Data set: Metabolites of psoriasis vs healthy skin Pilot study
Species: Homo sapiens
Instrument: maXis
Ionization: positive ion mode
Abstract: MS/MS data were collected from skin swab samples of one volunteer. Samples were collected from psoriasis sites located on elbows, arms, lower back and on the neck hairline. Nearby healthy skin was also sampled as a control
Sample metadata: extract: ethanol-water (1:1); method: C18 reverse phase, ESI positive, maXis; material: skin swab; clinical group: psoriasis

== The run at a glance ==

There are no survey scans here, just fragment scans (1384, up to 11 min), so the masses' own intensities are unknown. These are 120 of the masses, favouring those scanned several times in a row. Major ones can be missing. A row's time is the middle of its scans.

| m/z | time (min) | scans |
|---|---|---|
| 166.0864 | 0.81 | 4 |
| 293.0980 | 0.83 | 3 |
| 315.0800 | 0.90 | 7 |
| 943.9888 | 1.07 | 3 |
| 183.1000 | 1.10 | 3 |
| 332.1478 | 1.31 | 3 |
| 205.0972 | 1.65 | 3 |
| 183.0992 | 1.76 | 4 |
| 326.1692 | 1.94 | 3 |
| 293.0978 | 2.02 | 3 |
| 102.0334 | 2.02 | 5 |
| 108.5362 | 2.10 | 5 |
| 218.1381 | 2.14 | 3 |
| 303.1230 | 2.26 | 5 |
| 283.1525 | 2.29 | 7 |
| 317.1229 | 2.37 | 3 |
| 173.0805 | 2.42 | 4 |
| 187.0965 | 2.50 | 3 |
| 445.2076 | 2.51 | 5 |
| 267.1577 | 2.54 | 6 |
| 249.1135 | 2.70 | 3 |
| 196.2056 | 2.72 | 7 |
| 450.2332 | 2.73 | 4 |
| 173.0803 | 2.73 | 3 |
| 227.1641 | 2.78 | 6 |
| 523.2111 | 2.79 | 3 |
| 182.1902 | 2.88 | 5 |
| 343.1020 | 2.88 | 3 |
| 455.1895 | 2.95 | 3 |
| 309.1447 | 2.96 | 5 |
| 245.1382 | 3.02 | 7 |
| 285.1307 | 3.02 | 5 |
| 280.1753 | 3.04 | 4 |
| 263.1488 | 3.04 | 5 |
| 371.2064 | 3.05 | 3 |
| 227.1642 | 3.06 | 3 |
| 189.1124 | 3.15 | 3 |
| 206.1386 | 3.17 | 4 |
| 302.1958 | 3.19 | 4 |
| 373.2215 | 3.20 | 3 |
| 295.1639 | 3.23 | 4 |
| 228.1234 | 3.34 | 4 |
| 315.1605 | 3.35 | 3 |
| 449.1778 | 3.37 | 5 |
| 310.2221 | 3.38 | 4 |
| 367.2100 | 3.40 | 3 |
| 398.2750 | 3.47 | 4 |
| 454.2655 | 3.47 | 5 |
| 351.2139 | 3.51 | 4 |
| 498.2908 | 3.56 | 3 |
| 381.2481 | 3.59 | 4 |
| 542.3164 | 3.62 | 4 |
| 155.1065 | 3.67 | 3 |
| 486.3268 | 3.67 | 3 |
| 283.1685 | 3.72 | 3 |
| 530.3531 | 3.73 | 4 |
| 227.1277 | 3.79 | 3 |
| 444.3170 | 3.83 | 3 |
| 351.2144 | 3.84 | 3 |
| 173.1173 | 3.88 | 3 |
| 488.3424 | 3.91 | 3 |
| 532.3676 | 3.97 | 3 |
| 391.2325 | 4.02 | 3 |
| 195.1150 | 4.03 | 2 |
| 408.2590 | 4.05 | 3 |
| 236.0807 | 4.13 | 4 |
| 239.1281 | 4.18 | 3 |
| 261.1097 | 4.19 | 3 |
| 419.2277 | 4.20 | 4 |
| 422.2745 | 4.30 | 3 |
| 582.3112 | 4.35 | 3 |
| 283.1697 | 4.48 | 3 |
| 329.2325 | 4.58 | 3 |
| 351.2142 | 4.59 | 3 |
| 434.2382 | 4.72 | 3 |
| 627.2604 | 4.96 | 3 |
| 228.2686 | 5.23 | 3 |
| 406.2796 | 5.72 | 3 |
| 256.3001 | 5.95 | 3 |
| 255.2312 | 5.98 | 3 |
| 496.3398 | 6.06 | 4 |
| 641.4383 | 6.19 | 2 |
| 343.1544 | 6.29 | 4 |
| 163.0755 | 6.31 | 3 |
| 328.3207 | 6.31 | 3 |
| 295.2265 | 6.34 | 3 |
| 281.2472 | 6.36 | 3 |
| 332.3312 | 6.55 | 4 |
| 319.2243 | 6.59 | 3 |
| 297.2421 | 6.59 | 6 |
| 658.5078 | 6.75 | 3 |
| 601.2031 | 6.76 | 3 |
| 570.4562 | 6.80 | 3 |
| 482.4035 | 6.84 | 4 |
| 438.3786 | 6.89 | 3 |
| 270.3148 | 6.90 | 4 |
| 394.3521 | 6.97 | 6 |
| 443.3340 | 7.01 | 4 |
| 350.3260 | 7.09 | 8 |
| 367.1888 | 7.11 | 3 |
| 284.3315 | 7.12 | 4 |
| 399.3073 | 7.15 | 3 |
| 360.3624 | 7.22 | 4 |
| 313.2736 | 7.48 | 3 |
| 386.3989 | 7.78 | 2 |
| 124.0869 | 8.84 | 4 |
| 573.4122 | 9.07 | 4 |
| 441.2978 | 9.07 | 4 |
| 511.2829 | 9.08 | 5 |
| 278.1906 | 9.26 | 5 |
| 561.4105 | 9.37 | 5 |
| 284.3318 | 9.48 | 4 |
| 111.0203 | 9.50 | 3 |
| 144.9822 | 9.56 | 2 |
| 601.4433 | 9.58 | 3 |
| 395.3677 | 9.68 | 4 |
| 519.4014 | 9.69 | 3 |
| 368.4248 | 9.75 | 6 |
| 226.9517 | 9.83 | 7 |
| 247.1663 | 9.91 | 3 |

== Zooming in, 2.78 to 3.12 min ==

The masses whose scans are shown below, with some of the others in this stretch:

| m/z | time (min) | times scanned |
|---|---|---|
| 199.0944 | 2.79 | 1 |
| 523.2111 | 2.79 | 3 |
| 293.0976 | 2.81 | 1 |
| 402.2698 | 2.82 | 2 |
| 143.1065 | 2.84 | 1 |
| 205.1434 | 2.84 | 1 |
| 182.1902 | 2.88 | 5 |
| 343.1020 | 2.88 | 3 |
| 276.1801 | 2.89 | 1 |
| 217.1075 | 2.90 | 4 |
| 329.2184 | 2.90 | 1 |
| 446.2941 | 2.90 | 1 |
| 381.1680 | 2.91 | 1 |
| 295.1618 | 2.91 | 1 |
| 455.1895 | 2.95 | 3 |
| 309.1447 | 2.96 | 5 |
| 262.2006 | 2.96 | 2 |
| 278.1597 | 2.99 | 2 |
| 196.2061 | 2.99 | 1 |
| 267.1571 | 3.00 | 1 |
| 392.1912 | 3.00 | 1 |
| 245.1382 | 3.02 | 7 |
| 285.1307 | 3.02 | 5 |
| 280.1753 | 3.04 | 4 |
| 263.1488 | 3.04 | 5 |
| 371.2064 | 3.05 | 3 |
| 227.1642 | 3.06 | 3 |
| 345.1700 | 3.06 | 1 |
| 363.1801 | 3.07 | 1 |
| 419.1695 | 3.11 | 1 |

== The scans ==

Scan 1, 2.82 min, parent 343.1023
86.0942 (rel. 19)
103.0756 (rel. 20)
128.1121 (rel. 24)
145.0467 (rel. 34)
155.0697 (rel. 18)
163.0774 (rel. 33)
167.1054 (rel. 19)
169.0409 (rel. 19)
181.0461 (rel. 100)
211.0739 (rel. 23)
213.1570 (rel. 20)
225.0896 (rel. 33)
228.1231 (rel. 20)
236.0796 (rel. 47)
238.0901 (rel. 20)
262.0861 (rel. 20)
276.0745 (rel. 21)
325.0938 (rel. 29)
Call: Best ion formula, uncertain: C15H19O9+. A better scan would help confirm this. Much of the strong signal is not assigned to this ion.

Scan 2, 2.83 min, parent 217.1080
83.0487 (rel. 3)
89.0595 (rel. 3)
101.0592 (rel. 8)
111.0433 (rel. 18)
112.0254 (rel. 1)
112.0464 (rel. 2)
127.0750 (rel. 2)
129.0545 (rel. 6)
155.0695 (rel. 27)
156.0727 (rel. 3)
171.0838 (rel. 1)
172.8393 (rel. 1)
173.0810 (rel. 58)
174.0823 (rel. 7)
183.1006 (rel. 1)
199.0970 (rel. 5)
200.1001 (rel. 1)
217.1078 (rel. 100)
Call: [M+H]+ of C10H16O5; best candidate, uncertain: Lactone G (AA-DEG), O=C1CCCCC(=O)OCCOCCO1. A better scan would help confirm this.
Assigned peaks:
83.0487: C5H7O+
89.0595: C4H9O2+
101.0592: C5H9O2+
111.0433: C6H7O2+
129.0545: C6H9O3+ (C4H8O2 lost)
155.0695: C8H11O3+ (C2H6O2 lost)
173.0810: C8H13O4+ (C2H4O lost)
199.0970: C10H15O4+ (H2O lost)
217.1078: C10H17O5+ precursor
Chance of each structure for C10H16O5 [M+H]+:
0.55 Lactone G (AA-DEG), O=C1CCCCC(=O)OCCOCCO1
0.45 other

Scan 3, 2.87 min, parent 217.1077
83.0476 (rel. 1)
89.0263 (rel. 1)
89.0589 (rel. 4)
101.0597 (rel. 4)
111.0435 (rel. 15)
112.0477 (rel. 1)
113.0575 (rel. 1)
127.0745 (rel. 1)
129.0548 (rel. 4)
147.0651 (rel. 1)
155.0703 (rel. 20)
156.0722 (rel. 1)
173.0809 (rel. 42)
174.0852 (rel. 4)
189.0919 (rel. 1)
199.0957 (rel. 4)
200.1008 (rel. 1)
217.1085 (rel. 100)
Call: [M+H]+ of C10H16O5; a weak lead is Lactone G (AA-DEG), O=C1CCCCC(=O)OCCOCCO1 or something close to it.
Assigned peaks:
89.0589: C4H9O2+
101.0597: C5H9O2+
111.0435: C6H7O2+
129.0548: C6H9O3+ (C4H8O2 lost)
155.0703: C8H11O3+ (C2H6O2 lost)
173.0809: C8H13O4+ (C2H4O lost)
199.0957: C10H15O4+ (H2O lost)
217.1085: C10H17O5+ precursor
Chance of each structure for C10H16O5 [M+H]+:
0.46 Lactone G (AA-DEG), O=C1CCCCC(=O)OCCOCCO1
0.54 other

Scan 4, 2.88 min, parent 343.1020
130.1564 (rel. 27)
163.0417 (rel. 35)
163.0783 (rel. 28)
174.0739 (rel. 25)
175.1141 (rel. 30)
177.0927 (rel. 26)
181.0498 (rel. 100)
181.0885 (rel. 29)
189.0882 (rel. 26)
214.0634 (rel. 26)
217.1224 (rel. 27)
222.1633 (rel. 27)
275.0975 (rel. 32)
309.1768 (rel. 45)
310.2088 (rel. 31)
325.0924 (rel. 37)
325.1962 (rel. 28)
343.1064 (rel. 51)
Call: Precursor loses C6H10O5 to 181.0498. No formula scored well. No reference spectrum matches.

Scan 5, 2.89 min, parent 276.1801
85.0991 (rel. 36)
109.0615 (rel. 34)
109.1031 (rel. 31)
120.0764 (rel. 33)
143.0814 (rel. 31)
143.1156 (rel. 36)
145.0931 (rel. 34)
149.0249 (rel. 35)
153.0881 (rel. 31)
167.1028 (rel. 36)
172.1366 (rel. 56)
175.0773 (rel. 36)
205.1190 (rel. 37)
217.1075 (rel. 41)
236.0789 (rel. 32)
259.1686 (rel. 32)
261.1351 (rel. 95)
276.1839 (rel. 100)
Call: No formula scored well. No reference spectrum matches.

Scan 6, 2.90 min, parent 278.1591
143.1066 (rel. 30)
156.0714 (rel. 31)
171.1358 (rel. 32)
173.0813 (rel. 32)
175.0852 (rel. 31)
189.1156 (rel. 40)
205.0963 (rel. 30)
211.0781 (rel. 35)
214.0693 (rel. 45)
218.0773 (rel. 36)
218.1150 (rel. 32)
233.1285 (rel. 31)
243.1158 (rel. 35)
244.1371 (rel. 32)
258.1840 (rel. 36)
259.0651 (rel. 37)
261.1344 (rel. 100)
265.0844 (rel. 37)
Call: Small ions: 143.1066 C8H15O2+. No formula scored well. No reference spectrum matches.

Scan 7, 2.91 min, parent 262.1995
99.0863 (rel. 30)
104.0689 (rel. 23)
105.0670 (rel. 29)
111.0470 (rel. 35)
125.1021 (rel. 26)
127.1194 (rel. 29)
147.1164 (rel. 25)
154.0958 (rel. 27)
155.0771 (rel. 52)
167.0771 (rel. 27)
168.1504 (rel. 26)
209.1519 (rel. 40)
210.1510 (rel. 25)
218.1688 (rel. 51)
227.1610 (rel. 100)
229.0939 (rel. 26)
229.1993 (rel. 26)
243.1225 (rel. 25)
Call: Precursor loses H2O + NH3 to 227.1610. No formula scored well. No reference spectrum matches.

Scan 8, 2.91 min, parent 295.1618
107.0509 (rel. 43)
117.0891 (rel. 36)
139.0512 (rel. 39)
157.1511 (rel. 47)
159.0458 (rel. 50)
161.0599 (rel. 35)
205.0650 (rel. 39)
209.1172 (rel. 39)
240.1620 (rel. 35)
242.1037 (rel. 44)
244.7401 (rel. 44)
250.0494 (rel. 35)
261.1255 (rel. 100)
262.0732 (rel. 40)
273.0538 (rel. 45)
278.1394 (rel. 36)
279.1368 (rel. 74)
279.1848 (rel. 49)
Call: No formula scored well. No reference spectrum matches.

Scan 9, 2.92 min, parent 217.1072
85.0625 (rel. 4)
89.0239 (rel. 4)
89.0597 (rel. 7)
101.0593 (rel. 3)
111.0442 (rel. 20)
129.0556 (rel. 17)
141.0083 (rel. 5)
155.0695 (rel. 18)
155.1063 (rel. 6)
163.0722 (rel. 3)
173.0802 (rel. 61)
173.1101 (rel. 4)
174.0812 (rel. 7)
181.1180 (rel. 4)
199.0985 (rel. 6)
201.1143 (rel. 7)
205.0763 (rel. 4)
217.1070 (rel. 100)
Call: Best ion formula, uncertain: C10H17O5+. A better scan would help confirm this.
Assigned peaks:
89.0239: C3H5O3+
89.0597: C4H9O2+
101.0593: C5H9O2+
111.0442: C6H7O2+
155.0695: C8H11O3+ (C2H6O2 lost)
155.1063: C9H15O2+ (CH2O3 lost)
173.0802: C8H13O4+ (C2H4O lost)
217.1070: C10H17O5+ precursor

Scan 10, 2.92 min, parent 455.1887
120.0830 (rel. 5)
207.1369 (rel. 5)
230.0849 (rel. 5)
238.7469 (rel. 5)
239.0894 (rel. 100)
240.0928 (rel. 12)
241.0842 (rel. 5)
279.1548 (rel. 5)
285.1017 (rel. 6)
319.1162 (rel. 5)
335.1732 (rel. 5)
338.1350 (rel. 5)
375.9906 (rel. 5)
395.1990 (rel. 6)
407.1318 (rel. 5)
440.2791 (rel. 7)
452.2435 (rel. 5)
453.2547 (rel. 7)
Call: Best ion formula, uncertain: C20H32NaO10+.
Assigned peaks:
239.0894: C10H16NaO5+

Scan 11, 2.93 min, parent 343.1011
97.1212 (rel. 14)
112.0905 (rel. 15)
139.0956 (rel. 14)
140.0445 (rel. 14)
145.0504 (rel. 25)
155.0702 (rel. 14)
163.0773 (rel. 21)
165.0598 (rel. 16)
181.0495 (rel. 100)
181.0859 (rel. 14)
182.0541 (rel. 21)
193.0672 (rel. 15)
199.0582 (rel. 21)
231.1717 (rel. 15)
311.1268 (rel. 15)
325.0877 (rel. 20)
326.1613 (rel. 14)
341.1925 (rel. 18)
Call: Best ion formula, uncertain: C15H19O9+. A better scan would help confirm this. Much of the strong signal is not assigned to this ion.

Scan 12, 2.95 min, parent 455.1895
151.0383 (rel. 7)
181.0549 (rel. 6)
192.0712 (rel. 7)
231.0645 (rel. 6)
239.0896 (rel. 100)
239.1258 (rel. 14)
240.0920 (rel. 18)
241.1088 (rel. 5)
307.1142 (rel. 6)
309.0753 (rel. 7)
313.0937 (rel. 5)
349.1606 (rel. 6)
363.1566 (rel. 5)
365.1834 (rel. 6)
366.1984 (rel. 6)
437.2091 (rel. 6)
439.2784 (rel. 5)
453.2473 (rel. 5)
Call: Best ion formula, uncertain: C20H32NaO10+.
Assigned peaks:
151.0383: C8H7O3+
231.0645: C13H11O4+
239.0896: C10H16NaO5+
239.1258: C11H20NaO4+
307.1142: C14H20NaO6+
349.1606: C17H26NaO6+

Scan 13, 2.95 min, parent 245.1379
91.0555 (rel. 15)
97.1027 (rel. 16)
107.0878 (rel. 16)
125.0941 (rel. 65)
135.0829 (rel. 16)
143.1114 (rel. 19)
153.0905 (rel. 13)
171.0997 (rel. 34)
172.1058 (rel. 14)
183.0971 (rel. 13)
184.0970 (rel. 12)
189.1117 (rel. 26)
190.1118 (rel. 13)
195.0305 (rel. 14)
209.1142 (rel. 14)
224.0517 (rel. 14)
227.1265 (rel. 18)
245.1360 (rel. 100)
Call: Precursor loses H2O to 227.1265. No formula scored well. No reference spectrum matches.

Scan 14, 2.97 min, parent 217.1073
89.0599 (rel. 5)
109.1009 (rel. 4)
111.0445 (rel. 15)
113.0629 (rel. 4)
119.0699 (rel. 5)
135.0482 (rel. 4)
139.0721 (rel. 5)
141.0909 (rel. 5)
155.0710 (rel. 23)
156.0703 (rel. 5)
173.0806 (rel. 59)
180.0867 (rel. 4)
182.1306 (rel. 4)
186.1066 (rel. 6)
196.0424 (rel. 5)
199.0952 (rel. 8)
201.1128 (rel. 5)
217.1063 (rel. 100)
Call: C10H17O5+; most likely C10H16O5 as [M+H]+. No structure assigned.
Assigned peaks:
89.0599: C4H9O2+
109.1009: C8H13+
111.0445: C6H7O2+
119.0699: C5H11O3+ (C5H6O2 lost)
141.0909: C8H13O2+ (C2H4O3 lost)
155.0710: C8H11O3+ (C2H6O2 lost)
173.0806: C8H13O4+ (C2H4O lost)
217.1063: C10H17O5+ precursor

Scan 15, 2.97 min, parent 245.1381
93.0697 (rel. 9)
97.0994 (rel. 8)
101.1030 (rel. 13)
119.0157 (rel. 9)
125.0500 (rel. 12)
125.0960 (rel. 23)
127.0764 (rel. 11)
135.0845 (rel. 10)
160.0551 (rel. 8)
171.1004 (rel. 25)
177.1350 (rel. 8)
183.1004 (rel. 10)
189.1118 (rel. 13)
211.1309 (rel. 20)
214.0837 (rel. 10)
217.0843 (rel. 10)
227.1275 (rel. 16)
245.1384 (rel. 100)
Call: Best ion formula, uncertain: C12H21O5+. A better scan would help confirm this.

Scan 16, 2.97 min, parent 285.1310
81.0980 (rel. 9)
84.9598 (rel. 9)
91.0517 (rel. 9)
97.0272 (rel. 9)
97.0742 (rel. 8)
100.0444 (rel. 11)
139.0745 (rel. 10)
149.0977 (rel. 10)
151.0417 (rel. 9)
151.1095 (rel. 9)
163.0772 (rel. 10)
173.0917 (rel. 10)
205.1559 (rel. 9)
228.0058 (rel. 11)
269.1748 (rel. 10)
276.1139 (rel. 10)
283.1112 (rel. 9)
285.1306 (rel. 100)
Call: Ion formula C12H22NaO6+; adduct and structure open. Another ion of the same compound would help confirm this.

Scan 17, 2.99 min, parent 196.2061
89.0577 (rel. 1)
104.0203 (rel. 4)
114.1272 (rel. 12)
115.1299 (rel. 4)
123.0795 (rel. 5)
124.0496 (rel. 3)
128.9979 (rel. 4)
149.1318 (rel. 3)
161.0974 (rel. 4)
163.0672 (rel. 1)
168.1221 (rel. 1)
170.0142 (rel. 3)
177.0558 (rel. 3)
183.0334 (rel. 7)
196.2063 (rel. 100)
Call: [M+H]+ of C13H25N, probably N,N-Dicyclohexylmethylamine, CN(C1CCCCC1)C1CCCCC1.

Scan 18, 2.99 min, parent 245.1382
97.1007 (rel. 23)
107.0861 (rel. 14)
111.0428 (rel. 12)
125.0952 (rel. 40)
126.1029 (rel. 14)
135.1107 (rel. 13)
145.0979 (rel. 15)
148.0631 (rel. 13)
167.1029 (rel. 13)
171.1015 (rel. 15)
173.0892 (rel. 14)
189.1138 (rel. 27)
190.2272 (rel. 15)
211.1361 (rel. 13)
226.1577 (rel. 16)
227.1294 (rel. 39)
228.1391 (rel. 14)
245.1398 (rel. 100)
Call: Best ion formula, uncertain: C12H21O5+.

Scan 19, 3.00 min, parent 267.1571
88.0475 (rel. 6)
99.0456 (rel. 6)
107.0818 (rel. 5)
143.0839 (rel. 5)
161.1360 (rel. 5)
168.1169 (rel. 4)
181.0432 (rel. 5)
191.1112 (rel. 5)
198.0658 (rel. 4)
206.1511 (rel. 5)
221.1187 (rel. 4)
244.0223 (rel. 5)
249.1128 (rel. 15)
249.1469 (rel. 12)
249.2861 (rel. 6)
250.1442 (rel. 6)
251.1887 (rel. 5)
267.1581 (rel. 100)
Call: Best ion formula, uncertain: C13H24NaO4+. Another ion of the same compound would help confirm this.

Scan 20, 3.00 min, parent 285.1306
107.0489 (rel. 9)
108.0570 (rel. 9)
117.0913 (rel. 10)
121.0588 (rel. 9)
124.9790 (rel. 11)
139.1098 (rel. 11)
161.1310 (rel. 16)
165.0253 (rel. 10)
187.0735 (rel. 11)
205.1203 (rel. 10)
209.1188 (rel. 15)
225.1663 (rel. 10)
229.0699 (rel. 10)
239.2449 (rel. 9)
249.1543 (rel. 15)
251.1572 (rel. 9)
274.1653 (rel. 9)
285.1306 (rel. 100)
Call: Best ion formula, uncertain: C12H22NaO6+. Another ion of the same compound would help confirm this.

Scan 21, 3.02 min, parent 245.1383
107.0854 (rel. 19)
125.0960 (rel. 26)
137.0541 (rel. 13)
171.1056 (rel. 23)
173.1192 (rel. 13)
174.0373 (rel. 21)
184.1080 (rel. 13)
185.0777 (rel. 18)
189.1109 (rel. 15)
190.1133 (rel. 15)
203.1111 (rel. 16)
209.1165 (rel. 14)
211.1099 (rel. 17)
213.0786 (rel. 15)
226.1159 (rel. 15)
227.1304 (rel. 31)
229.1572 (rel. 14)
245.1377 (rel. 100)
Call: Best ion formula, uncertain: C12H21O5+. A better scan would help confirm this. Much of the strong signal is not assigned to this ion.

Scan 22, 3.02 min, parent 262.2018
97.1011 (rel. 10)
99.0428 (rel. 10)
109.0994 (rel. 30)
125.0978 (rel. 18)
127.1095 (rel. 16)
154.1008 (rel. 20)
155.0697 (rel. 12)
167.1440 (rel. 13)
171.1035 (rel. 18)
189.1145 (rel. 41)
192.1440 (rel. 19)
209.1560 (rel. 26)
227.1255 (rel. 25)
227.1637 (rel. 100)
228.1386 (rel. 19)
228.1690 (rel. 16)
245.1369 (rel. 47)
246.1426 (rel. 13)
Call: Best ion formula, uncertain: C13H28NO4+. Much of the strong signal is not assigned to this ion.

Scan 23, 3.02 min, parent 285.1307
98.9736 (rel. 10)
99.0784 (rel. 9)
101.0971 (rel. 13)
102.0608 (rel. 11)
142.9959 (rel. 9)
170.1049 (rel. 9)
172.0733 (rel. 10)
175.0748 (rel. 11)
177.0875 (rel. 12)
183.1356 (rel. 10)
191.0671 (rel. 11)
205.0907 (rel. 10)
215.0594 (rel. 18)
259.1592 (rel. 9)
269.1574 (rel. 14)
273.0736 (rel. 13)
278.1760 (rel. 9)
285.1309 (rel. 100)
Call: Best ion formula, uncertain: C12H22NaO6+. Another ion of the same compound would help confirm this.

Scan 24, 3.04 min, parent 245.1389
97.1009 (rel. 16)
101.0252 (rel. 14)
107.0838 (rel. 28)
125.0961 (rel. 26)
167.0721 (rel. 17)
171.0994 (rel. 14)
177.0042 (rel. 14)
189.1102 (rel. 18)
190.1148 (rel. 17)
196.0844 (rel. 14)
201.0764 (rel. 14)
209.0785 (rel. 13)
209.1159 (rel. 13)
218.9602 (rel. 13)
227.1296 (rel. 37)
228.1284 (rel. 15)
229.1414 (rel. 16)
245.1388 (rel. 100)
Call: Best ion formula, uncertain: C12H21O5+. A better scan would help confirm this.

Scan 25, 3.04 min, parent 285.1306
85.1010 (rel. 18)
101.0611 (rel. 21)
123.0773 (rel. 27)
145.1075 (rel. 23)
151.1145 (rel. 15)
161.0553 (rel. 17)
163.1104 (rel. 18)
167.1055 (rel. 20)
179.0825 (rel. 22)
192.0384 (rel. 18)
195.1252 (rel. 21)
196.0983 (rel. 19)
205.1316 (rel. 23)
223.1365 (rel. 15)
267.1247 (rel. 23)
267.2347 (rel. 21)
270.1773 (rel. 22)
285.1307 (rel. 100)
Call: Best ion formula, uncertain: C12H22NaO6+. Another ion of the same compound would help confirm this. Much of the strong signal is not assigned to this ion.

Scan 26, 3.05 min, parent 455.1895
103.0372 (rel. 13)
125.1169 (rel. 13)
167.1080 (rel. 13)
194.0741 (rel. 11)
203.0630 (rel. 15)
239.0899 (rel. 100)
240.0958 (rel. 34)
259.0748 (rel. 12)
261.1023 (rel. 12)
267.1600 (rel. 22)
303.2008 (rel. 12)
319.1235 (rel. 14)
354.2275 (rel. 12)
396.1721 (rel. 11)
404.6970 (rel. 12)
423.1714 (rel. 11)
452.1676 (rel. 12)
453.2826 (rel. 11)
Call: Best ion formula, uncertain: C20H32NaO10+. A better scan would help confirm this.

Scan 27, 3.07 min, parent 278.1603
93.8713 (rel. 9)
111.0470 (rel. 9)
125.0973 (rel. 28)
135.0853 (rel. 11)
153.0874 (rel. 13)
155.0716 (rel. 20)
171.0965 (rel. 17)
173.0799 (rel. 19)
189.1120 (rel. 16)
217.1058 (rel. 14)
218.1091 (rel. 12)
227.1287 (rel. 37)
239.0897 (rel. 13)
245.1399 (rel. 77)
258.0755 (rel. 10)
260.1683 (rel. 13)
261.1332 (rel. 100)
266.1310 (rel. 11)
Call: Precursor loses NH3 to 261.1332. No formula scored well. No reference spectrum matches.

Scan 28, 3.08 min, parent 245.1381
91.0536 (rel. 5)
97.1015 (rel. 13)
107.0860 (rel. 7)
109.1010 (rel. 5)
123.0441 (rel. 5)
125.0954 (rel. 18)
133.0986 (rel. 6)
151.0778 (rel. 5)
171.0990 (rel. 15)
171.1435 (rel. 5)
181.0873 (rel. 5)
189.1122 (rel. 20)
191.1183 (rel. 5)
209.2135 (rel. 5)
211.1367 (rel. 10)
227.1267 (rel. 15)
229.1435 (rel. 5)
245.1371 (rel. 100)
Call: Ion formula C12H21O5+; adduct and structure open.

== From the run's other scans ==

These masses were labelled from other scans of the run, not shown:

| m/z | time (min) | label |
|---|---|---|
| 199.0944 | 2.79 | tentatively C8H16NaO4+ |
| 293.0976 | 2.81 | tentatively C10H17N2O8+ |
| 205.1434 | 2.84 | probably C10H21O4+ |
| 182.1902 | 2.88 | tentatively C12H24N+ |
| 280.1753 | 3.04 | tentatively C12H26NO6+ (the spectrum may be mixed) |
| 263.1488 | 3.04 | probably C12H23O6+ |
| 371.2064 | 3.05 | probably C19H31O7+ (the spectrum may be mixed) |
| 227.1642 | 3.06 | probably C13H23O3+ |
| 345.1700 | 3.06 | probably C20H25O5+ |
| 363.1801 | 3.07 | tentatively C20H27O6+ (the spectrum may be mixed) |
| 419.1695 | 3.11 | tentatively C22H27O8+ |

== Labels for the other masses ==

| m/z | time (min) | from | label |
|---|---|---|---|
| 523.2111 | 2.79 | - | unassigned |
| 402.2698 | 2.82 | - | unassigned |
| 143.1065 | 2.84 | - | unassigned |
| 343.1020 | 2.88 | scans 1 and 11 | tentatively C15H19O9+ (the spectrum may be mixed) |
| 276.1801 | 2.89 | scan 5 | unassigned |
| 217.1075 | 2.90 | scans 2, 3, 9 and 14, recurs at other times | tentatively Lactone G (AA-DEG), C10H16O5 [M+H]+, usually a lab contaminant (perhaps background, or a peak's tail) |
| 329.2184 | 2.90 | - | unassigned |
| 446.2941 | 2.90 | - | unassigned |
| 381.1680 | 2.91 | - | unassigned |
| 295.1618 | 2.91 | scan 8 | unassigned |
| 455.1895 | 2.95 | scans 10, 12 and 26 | tentatively C20H32NaO10+ |
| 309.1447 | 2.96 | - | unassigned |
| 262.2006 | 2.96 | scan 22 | tentatively C13H28NO4+ (the spectrum may be mixed) |
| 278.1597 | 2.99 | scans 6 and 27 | unassigned |
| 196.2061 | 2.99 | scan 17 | likely N,N-Dicyclohexylmethylamine, C13H25N [M+H]+, usually a lab contaminant |
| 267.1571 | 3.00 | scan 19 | tentatively C13H24NaO4+ |
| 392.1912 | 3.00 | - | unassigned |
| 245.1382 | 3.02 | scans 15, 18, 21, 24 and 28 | tentatively C12H21O5+ |
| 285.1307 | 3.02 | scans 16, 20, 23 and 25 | probably C12H22NaO6+ |